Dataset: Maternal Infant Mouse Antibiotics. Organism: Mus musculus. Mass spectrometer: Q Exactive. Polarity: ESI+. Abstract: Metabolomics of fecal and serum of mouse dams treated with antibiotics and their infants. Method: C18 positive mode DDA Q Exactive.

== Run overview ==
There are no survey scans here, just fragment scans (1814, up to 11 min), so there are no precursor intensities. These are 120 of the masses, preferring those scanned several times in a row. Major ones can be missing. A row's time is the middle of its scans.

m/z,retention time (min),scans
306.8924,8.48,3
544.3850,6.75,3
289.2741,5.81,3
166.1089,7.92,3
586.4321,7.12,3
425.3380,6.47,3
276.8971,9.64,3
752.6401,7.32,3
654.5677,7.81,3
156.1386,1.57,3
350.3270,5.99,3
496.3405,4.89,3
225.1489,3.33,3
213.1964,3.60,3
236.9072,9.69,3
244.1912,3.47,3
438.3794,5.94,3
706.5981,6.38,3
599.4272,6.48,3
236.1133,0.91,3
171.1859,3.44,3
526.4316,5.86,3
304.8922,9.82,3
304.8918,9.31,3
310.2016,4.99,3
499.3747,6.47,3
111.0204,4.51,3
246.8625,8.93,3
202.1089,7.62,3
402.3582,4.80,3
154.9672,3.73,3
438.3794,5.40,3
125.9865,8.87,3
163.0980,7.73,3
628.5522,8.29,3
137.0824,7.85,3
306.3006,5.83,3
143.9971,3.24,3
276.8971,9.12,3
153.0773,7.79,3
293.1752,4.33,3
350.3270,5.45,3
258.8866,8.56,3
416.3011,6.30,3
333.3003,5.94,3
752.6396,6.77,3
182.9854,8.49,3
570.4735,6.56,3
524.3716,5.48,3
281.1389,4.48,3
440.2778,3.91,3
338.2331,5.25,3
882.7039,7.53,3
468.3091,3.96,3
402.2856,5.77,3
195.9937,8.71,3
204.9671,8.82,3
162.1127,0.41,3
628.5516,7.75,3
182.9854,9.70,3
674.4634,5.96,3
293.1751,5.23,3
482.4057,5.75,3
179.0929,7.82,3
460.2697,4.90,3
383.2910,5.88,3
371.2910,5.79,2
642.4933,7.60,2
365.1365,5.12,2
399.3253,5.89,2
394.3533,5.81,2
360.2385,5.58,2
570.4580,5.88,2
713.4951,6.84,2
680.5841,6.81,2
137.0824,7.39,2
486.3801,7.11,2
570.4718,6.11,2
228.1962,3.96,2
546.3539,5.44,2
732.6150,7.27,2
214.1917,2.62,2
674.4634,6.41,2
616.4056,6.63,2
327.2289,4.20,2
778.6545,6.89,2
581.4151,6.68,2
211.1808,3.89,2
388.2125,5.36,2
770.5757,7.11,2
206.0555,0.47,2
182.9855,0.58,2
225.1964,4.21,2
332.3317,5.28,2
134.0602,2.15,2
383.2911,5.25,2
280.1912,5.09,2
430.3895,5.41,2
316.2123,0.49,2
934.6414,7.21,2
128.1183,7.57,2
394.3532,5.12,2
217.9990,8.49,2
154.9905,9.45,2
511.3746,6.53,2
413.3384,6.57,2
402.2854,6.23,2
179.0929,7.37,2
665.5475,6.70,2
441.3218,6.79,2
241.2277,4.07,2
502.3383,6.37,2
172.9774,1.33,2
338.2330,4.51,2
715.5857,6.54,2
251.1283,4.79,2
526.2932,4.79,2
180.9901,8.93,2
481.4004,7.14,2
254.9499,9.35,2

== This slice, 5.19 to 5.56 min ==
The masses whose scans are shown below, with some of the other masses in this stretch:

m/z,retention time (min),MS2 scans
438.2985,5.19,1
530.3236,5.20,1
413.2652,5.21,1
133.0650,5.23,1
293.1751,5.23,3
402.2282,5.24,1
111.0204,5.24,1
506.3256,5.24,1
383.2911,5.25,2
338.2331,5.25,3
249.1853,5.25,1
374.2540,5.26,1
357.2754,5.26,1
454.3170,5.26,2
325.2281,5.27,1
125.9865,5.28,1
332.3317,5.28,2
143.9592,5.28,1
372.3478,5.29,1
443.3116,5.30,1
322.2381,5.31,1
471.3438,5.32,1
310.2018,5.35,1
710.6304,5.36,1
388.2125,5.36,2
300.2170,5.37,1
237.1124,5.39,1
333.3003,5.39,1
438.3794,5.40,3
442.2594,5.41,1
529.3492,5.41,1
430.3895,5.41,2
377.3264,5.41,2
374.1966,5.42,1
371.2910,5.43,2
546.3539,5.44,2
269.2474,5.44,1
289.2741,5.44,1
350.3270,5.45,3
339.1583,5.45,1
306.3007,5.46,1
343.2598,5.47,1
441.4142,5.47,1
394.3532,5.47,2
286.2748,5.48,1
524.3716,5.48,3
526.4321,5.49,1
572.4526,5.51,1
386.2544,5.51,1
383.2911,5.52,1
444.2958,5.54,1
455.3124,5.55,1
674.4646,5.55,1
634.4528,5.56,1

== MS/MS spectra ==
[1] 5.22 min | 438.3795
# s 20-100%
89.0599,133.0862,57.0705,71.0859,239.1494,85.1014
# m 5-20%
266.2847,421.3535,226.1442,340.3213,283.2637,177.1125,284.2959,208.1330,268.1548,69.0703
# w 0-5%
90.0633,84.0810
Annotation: Likely formula C23H48O6 ([M+NH4]+, ion C23H52NO6+). Estimated probability 0.96. Class: Organooxygen compounds.
Fragment ions: 57.0705: C4H9+ | 69.0703: C5H9+ | 71.0859: C5H11+ | 85.1014: C6H13+ | 239.1494: C10H23O6+ | 340.3213: C21H42NO2+ | 421.3535: C23H49O6+ (NH3 lost)

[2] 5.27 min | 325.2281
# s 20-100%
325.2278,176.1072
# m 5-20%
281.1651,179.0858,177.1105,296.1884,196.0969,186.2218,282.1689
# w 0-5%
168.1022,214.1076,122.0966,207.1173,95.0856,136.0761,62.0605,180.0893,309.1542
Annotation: Ion formula C21H29N2O+; adduct and structure open. Estimated probability 0.92.
Fragment ions: 122.0966: C8H12N+ | 176.1072: C11H14NO+ | 179.0858: C14H11+ | 207.1173: C16H15+ | 281.1651: C18H21N2O+ (C3H8 lost) | 325.2278: C21H29N2O+ precursor

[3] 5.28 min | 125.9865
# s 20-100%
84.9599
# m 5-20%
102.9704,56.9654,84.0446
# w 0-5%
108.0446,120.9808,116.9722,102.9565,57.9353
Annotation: Likely calcium adduct ion: CaC3H4NO2+. Estimated probability 0.65.

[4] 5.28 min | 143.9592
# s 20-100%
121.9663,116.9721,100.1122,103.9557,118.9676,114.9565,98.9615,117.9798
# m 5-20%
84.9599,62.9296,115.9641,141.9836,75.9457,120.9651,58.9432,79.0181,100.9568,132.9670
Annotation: Reads as inorganic or metal-containing ion. Estimated probability 0.80.

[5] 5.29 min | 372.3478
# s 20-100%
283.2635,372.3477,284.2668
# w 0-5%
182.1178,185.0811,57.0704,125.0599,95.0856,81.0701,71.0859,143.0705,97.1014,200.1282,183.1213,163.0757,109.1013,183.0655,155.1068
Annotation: Likely 2-hexadecanoyloxyethyl-(2-hydroxyethyl)-dimethylazanium, CCCCCCCCCCCCCCCC(=O)OCC[N+](C)(C)CCO or a close isomer (C22H46NO3, [M]+). Estimated probability 0.80.
Fragment ions: 57.0704: C4H9+ | 283.2635: C18H35O2+ (C4H11NO lost) | 372.3477: C22H46NO3+ precursor

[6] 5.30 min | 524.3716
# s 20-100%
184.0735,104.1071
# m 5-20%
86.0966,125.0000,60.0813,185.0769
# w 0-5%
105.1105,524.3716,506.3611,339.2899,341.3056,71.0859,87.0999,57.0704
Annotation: Level 3: LPC 18:0 | C26H54NO7P | [M+H]+.
Fragment ions: 60.0813: C3H10N+ | 86.0966: C5H12N+ | 104.1071: C5H14NO+ | 125.0000: C2H6O4P+ | 184.0735: C5H15NO4P+ | 524.3716: C26H55NO7P+ precursor

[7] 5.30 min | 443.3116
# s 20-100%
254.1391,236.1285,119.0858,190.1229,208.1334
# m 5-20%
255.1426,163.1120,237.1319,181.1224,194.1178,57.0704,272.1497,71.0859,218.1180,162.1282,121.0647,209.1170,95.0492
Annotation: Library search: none. Tentative formulas, best first: C23H43N2O6+, score 0.50. Under C23H43N2O6+: assigned ions: 272.1497 C13H22NO5+, 254.1391 C13H20NO4+, 236.1285 C13H18NO3+, 218.1180 C13H16NO2+, 209.1170 C12H17O3+, 208.1334 C12H18NO2+, 194.1178 C11H16NO2+, 190.1229 C12H16NO+, 181.1224 C11H17O2+, 163.1120 C11H15O+, 162.1282 C11H16N+, 121.0647 C8H9O+, 119.0858 C9H11+, 95.0492 C6H7O+, 71.0859 C5H11+, 57.0704 C4H9+.

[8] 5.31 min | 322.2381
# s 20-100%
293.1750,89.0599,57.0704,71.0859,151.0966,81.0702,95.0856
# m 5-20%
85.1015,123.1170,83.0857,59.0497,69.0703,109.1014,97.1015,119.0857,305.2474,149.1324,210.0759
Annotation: Likely formula C19H28O3 ([M+NH4]+, ion C19H32NO3+). Estimated probability 0.71.
Fragment ions: 57.0704: C4H9+ | 59.0497: C3H7O+ | 69.0703: C5H9+ | 71.0859: C5H11+ | 81.0702: C6H9+ | 83.0857: C6H11+ | 85.1015: C6H13+ | 95.0856: C7H11+ | 97.1015: C7H13+ | 109.1014: C8H13+ | 119.0857: C9H11+ | 123.1170: C9H15+ | 149.1324: C11H17+

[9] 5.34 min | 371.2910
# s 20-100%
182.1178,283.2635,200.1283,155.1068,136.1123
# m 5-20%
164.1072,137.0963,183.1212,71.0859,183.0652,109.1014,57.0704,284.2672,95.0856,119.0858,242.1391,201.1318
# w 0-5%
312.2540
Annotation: Ion formula C20H39N2O4+; adduct and structure open. Estimated probability 1.00.
Fragment ions: 57.0704: C4H9+ | 71.0859: C5H11+ | 95.0856: C7H11+ | 109.1014: C8H13+ | 119.0858: C9H11+ | 136.1123: C9H14N+ | 137.0963: C9H13O+ | 155.1068: C9H15O2+ | 164.1072: C10H14NO+ | 182.1178: C10H16NO2+ | 183.0652: C9H11O4+ | 200.1283: C10H18NO3+ | 242.1391: C12H20NO4+ | 283.2635: C18H35O2+ (C2H4N2O2 lost) | 312.2540: C18H34NO3+ (C2H5NO lost)

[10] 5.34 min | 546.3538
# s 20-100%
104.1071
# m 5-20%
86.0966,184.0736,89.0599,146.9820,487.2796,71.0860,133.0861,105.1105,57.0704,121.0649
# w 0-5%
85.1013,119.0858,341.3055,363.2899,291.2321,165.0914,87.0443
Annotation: Appears at about the same time as scan 6, and together they fit one molecule, C26H54NO7P, as [M+H]+ there and [M+Na]+ here. Level 3: C26H54NO7P | [M+Na]+ | LPC 18:0 or isomer.
Fragment ions: 57.0704: C4H9+ | 71.0860: C5H11+ | 85.1013: C6H13+ | 86.0966: C5H12N+ | 104.1071: C5H14NO+ | 146.9820: C2H5NaO4P+ | 341.3055: C21H41O3+ | 487.2796: C23H45NaO7P+ (C3H9N lost)

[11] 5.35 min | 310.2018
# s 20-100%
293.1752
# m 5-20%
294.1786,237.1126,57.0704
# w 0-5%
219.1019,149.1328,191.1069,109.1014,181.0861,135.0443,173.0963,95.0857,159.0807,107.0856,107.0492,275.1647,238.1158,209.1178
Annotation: Likely formula C17H24O4 ([M+NH4]+, ion C17H28NO4+). Estimated probability 0.97.
Fragment ions: 57.0704: C4H9+ | 149.1328: C11H17+ | 237.1126: C13H17O4+ (C4H11N lost) | 293.1752: C17H25O4+ (NH3 lost)

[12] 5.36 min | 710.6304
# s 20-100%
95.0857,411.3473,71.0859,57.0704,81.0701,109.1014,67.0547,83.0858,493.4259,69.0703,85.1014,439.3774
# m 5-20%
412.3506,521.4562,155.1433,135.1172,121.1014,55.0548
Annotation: [M+NH4]+ of TG 40:1, C43H80O6 (rule-based lipid annotation).
Fragment ions: 55.0548: C4H7+ | 57.0704: C4H9+ | 67.0547: C5H7+ | 69.0703: C5H9+ | 71.0859: C5H11+ | 81.0701: C6H9+ | 83.0858: C6H11+ | 85.1014: C6H13+ | 95.0857: C7H11+ | 109.1014: C8H13+ | 121.1014: C9H13+ | 135.1172: C10H15+ | 155.1433: C10H19O+ | 411.3473: C25H47O4+ | 493.4259: C31H57O4+ | 521.4562: C33H61O4+

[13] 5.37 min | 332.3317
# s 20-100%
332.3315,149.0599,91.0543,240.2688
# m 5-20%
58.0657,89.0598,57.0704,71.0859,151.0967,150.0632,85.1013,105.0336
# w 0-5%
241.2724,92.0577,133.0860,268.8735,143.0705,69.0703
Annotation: Ion formula C23H42N+; adduct and structure open. Estimated probability 0.91.
Fragment ions: 57.0704: C4H9+ | 58.0657: C3H8N+ | 71.0859: C5H11+ | 85.1013: C6H13+ | 91.0543: C7H7+ | 240.2688: C16H34N+ (C7H8 lost) | 332.3315: C23H42N+ precursor

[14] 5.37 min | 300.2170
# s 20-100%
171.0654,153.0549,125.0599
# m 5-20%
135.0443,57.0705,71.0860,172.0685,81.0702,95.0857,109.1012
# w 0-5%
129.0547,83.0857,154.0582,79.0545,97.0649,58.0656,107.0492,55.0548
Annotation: Likely formula C16H26O4 ([M+NH4]+, ion C16H30NO4+). Estimated probability 0.98.
Fragment ions: 57.0705: C4H9+ | 71.0860: C5H11+ | 79.0545: C6H7+ | 81.0702: C6H9+ | 83.0857: C6H11+ | 95.0857: C7H11+ | 97.0649: C6H9O+ | 109.1012: C8H13+ | 125.0599: C7H9O2+ | 129.0547: C6H9O3+ | 135.0443: C8H7O2+ | 153.0549: C8H9O3+ | 171.0654: C8H11O4+

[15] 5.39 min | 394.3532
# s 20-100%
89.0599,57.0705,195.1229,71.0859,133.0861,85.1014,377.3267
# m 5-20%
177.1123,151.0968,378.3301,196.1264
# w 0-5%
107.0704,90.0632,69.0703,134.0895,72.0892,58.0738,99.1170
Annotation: Likely formula C21H44O5 ([M+NH4]+, ion C21H48NO5+). Estimated probability 0.99.
Fragment ions: 57.0705: C4H9+ | 71.0859: C5H11+ | 85.1014: C6H13+ | 107.0704: C4H11O3+ | 151.0968: C6H15O4+ | 195.1229: C8H19O5+ | 377.3267: C21H45O5+ (NH3 lost)

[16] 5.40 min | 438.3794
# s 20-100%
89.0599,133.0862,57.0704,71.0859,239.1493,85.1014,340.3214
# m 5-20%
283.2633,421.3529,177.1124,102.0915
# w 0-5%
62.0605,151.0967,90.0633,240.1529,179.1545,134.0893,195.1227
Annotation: Ion formula C23H52NO6+; adduct and structure open. Estimated probability 1.00.
Fragment ions: 57.0704: C4H9+ | 71.0859: C5H11+ | 85.1014: C6H13+ | 151.0967: C6H15O4+ | 239.1493: C10H23O6+ | 340.3214: C21H42NO2+ | 421.3529: C23H49O6+ (NH3 lost)

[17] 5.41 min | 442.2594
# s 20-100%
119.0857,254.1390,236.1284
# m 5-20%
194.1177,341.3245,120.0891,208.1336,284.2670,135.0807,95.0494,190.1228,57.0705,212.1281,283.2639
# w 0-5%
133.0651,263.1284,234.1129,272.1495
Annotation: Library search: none. Tentative formulas, best first: C26H36NO5+, score 0.61. Under C26H36NO5+: fragment formulas: 263.1284 C15H19O4+, 254.1390 C13H20NO4+, 236.1284 C13H18NO3+, 212.1281 C11H18NO3+, 208.1336 C12H18NO2+, 194.1177 C11H16NO2+, 190.1228 C12H16NO+, 135.0807 C9H11O+, 133.0651 C9H9O+, 119.0857 C9H11+, 95.0494 C6H7O+, 57.0705 C4H9+.

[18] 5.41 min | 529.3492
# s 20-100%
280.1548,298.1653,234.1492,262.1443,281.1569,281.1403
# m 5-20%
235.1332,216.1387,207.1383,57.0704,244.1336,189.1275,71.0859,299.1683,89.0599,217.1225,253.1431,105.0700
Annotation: Likely formula C27H45NO8 ([M+NH4]+, ion C27H49N2O8+). Estimated probability 0.89.
Fragment ions: 57.0704: C4H9+ | 71.0859: C5H11+ | 105.0700: C8H9+ | 189.1275: C13H17O+ | 207.1383: C13H19O2+ | 216.1387: C14H18NO+ | 217.1225: C14H17O2+ | 234.1492: C14H20NO2+ | 235.1332: C14H19O3+ | 244.1336: C15H18NO2+ | 253.1431: C14H21O4+ | 262.1443: C15H20NO3+ | 280.1548: C15H22NO4+ | 298.1653: C15H24NO5+

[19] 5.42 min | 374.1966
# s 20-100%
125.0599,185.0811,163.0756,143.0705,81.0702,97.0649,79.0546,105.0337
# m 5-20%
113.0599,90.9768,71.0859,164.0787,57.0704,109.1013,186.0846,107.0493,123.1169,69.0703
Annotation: Ion formula probably C21H28NO5+. Estimated probability 0.74.
Fragment ions: 57.0704: C4H9+ | 69.0703: C5H9+ | 71.0859: C5H11+ | 79.0546: C6H7+ | 81.0702: C6H9+ | 97.0649: C6H9O+ | 105.0337: C7H5O+ | 107.0493: C7H7O+ | 109.1013: C8H13+ | 113.0599: C6H9O2+ | 123.1169: C9H15+ | 125.0599: C7H9O2+ | 143.0705: C7H11O3+ | 163.0756: C10H11O2+ | 185.0811: C9H13O4+

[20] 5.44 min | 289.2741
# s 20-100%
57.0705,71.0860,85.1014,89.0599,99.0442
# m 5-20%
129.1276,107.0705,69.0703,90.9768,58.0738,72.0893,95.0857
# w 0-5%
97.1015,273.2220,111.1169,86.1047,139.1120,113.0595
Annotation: Likely formula C17H36O3 ([M+H]+, ion C17H37O3+). Estimated probability 0.95.
Structure candidates for C17H36O3 [M+H]+, most likely first: 2-(2-tridecoxyethoxy)ethanol, CCCCCCCCCCCCCOCCOCCO, p=0.27 | other, p=0.73
Fragment ions: 57.0705: C4H9+ | 69.0703: C5H9+ | 71.0860: C5H11+ | 85.1014: C6H13+ | 95.0857: C7H11+ | 97.1015: C7H13+ | 107.0705: C4H11O3+ | 111.1169: C8H15+ | 129.1276: C8H17O+

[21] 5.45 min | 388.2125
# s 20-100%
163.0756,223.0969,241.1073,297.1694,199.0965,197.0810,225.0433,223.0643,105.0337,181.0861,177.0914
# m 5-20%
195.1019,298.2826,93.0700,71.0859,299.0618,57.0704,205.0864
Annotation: Ion formula probably C22H30NO5+. Estimated probability 0.68.
Fragment ions: 57.0704: C4H9+ | 71.0859: C5H11+ | 93.0700: C7H9+ | 105.0337: C7H5O+ | 163.0756: C10H11O2+ | 177.0914: C11H13O2+ | 181.0861: C10H13O3+ | 195.1019: C11H15O3+ | 197.0810: C10H13O4+ | 199.0965: C10H15O4+ | 205.0864: C12H13O3+ | 223.0969: C12H15O4+ | 241.1073: C12H17O5+ | 297.1694: C16H25O5+ (C6H5N lost)

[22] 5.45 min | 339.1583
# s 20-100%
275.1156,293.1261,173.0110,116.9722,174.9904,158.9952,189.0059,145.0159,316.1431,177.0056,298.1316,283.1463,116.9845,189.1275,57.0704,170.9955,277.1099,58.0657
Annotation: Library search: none. Formula: undetermined. Fragments with one fitting formula: 58.0657 C3H8N+, 57.0704 C4H9+.

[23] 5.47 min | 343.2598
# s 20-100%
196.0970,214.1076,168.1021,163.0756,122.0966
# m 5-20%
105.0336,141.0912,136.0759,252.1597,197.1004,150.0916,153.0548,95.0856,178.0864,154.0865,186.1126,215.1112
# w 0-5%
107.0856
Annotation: Likely formula C18H31NO4 ([M+NH4]+, ion C18H35N2O4+). Estimated probability 0.99.
Fragment ions: 95.0856: C7H11+ | 105.0336: C7H5O+ | 107.0856: C8H11+ | 122.0966: C8H12N+ | 136.0759: C8H10NO+ | 141.0912: C8H13O2+ | 150.0916: C9H12NO+ | 153.0548: C8H9O3+ | 154.0865: C8H12NO2+ | 163.0756: C10H11O2+ | 168.1021: C9H14NO2+ | 178.0864: C10H12NO2+ | 186.1126: C9H16NO3+ | 214.1076: C10H16NO4+

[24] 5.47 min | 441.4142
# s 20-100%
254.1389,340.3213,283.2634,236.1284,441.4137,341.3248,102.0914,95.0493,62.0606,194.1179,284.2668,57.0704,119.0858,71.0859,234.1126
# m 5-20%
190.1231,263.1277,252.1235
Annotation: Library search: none. Formula: undetermined. Fragments with one fitting formula: 119.0858 C9H11+, 102.0914 C5H12NO+, 95.0493 C6H7O+, 71.0859 C5H11+, 62.0606 C2H8NO+.

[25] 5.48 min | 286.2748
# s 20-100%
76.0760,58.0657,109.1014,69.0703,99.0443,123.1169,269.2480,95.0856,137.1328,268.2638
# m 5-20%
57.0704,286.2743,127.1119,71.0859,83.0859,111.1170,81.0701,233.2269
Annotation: Tentatively Pentadecanoyl Ethanolamide, CCCCCCCCCCCCCCC(=O)NCCO or a related isomer (C17H35NO2, [M+H]+). Estimated probability 0.51.
Fragment ions: 57.0704: C4H9+ | 58.0657: C3H8N+ | 69.0703: C5H9+ | 71.0859: C5H11+ | 76.0760: C3H10NO+ | 81.0701: C6H9+ | 83.0859: C6H11+ | 95.0856: C7H11+ | 99.0443: C5H7O2+ | 109.1014: C8H13+ | 111.1170: C8H15+ | 123.1169: C9H15+ | 127.1119: C8H15O+ | 137.1328: C10H17+ | 233.2269: C17H29+ (2 H2O + NH3 lost) | 268.2638: C17H34NO+ (H2O lost) | 269.2480: C17H33O2+ (NH3 lost) | 286.2743: C17H36NO2+ precursor

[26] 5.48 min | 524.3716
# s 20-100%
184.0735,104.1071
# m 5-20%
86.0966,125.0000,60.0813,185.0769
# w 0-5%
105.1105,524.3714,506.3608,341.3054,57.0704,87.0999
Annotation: lysophosphatidylcholine; LPC 18:0; C26H54NO7P; [M+H]+.
Fragment ions: 60.0813: C3H10N+ | 86.0966: C5H12N+ | 104.1071: C5H14NO+ | 125.0000: C2H6O4P+ | 184.0735: C5H15NO4P+ | 524.3714: C26H55NO7P+ precursor

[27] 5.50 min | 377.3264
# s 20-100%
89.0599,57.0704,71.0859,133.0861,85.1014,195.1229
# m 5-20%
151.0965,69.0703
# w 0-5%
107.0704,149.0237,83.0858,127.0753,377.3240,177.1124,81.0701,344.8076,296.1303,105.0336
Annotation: Comes out with scan 15, and together they fit one molecule, C21H44O5, as [M+NH4]+ there and [M+H]+ here. Tentatively 2-[2-[2-(2-tridecoxyethoxy)ethoxy]ethoxy]ethanol, CCCCCCCCCCCCCOCCOCCOCCOCCO or a related isomer (C21H44O5, [M+H]+). Estimated probability 0.57.
Fragment ions: 57.0704: C4H9+ | 69.0703: C5H9+ | 71.0859: C5H11+ | 81.0701: C6H9+ | 83.0858: C6H11+ | 85.1014: C6H13+ | 107.0704: C4H11O3+ | 127.0753: C7H11O2+ | 151.0965: C6H15O4+ | 195.1229: C8H19O5+ | 377.3240: C21H45O5+ precursor

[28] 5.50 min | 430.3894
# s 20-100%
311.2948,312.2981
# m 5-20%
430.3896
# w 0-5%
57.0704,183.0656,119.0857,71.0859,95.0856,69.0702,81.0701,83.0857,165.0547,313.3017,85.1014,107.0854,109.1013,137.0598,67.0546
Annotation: Tentatively bis(2-hydroxyethyl)-methyl-(2-octadecanoyloxyethyl)azanium, CCCCCCCCCCCCCCCCCC(=O)OCC[N+](C)(CCO)CCO or a related isomer (C25H52NO4, [M]+). Estimated probability 0.61.
Fragment ions: 311.2948: C20H39O2+ | 430.3896: C25H52NO4+ precursor

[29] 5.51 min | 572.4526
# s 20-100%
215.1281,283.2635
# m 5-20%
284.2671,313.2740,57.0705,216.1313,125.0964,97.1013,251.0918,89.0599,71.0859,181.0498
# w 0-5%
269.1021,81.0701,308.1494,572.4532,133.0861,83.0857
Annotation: Ion formula probably C32H62NO7+. Estimated probability 0.67.
Structure candidates for C32H62NO7 [M]+, most likely first: CCCCCCCCCCCCCCCC(=O)OCC[N+](C)(CCO)CCOC(=O)CCCCCCCC(=O)O (in silico), p=0.14 | other, p=0.86
Fragment ions: 57.0705: C4H9+ | 71.0859: C5H11+ | 81.0701: C6H9+ | 97.1013: C7H13+ | 125.0964: C8H13O+ | 181.0498: C9H9O4+ | 215.1281: C11H19O4+ | 251.0918: C13H15O5+ | 269.1021: C13H17O6+ | 283.2635: C18H35O2+ | 313.2740: C19H37O3+ | 572.4532: C32H62NO7+ precursor

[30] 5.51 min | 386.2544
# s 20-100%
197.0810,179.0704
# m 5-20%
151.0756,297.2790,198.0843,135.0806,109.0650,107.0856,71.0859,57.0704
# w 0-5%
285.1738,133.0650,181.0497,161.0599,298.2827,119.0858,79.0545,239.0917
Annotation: Likely formula C20H32O6 ([M+NH4]+, ion C20H36NO6+). Estimated probability 0.77.
Fragment ions: 57.0704: C4H9+ | 71.0859: C5H11+ | 107.0856: C8H11+ | 109.0650: C7H9O+ | 133.0650: C9H9O+ | 135.0806: C9H11O+ | 151.0756: C9H11O2+ | 161.0599: C10H9O2+ | 179.0704: C10H11O3+ | 181.0497: C9H9O4+ | 197.0810: C10H13O4+

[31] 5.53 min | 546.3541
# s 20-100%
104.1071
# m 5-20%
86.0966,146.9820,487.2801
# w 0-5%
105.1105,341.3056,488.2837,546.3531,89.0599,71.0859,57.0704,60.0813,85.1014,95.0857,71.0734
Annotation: This mass peaks at the same time as that of scan 6, and together they fit one molecule, C26H54NO7P, as [M+H]+ there and [M+Na]+ here. So this ion is probably C26H54NNaO7P+.
Fragment ions: 86.0966: C5H12N+ | 104.1071: C5H14NO+ | 146.9820: C2H5NaO4P+ | 487.2801: C23H45NaO7P+ (C3H9N lost) | 546.3531: C26H54NNaO7P+ precursor

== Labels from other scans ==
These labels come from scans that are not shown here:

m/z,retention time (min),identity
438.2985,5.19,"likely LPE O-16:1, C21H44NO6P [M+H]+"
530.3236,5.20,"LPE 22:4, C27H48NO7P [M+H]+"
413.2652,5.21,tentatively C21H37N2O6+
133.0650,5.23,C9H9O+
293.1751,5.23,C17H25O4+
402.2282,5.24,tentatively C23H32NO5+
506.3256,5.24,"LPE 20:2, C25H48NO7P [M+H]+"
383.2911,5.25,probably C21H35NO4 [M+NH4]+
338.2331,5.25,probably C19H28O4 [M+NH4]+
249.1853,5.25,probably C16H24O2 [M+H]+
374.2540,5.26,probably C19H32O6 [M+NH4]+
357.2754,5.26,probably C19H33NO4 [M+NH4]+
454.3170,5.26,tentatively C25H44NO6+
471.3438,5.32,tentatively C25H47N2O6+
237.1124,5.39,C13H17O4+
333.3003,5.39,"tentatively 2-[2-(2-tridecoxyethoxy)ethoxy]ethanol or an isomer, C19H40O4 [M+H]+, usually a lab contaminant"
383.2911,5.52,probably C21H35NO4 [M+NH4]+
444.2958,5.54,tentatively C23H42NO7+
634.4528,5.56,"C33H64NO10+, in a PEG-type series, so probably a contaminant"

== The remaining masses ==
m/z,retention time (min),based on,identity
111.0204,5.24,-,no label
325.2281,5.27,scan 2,C21H29N2O+
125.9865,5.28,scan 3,probably a calcium adduct ion
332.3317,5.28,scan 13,C23H42N+
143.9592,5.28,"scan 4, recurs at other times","probably an inorganic or metal-containing ion (perhaps background, or a peak's tail)"
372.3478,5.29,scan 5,"likely 2-hexadecanoyloxyethyl-(2-hydroxyethyl)-dimethylazanium or an isomer, C22H46NO3 [M]+"
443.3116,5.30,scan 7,no label
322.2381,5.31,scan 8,probably C19H28O3 [M+NH4]+
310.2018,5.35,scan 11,probably C17H24O4 [M+NH4]+
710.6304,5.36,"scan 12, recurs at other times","TG 40:1, C43H80O6 [M+NH4]+ (perhaps background, or a peak's tail)"
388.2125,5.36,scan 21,tentatively C22H30NO5+
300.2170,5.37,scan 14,probably C16H26O4 [M+NH4]+
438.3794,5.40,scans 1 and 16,"probably C23H48O6 [M+NH4]+, in a PEG-type series, so probably a contaminant"
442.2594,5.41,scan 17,no label
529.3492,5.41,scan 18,probably C27H45NO8 [M+NH4]+
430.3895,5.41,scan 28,"tentatively bis(2-hydroxyethyl)-methyl-(2-octadecanoyloxyethyl)azanium or an isomer, C25H52NO4 [M]+, usually a lab contaminant"
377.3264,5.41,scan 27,"tentatively 2-[2-[2-(2-tridecoxyethoxy)ethoxy]ethoxy]ethanol or an isomer, C21H44O5 [M+H]+, usually a lab contaminant"
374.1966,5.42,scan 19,tentatively C21H28NO5+
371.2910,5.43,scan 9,C20H39N2O4+
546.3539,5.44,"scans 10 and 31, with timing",probably [M+Na]+ of the molecule that gives 524.3716 (LPC 18:0)
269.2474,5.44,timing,probably [M+H-NH3]+ of the molecule that gives 286.2748 (tentatively Pentadecanoyl Ethanolamide or an isomer)
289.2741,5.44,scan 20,probably C17H36O3 [M+H]+
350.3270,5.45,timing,"probably [M+NH4]+ of the molecule that gives 333.3003 (tentatively 2-[2-(2-tridecoxyethoxy)ethoxy]ethanol or an isomer), usually a lab contaminant"
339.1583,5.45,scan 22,no label
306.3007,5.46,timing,probably [M+NH4]+ of the molecule that gives 289.2741 (C17H36O3)
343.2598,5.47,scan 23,probably C18H31NO4 [M+NH4]+
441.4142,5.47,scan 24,no label
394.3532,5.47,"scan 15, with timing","probably [M+NH4]+ of the molecule that gives 377.3264 (C21H44O5), usually a lab contaminant"
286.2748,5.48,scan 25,"tentatively Pentadecanoyl Ethanolamide or an isomer, C17H35NO2 [M+H]+"
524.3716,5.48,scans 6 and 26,"LPC 18:0, C26H54NO7P [M+H]+"
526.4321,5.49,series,"probably an ethoxylated polymer, one of a series 44.026 Da apart in neutral mass"
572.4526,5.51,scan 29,tentatively C32H62NO7+
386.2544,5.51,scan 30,probably C20H32O6 [M+NH4]+
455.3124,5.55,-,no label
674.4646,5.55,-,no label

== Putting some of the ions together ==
- At 5.39 min, 2 masses probably come from one molecule, tentatively 2-[2-(2-tridecoxyethoxy)ethoxy]ethanol or an isomer (C19H40O4), usually a lab contaminant: 333.3003 [M+H]+ and 350.3270 [M+NH4]+.
- At 5.41 min, 2 masses probably come from one molecule, tentatively 2-[2-[2-(2-tridecoxyethoxy)ethoxy]ethoxy]ethanol or an isomer (C21H44O5), usually a lab contaminant: 377.3264 [M+H]+ and 394.3532 [M+NH4]+.
- At 5.44 min, 2 masses probably come from one molecule, C17H36O3: 289.2741 [M+H]+ and 306.3007 [M+NH4]+.
- At 5.48 min, 2 masses probably come from one molecule, tentatively Pentadecanoyl Ethanolamide or an isomer (C17H35NO2): 286.2748 [M+H]+ and 269.2474 [M+H-NH3]+.
- At 5.48 min, 2 masses probably come from one molecule, LPC 18:0 (C26H54NO7P): 524.3716 [M+H]+ and 546.3539 [M+Na]+.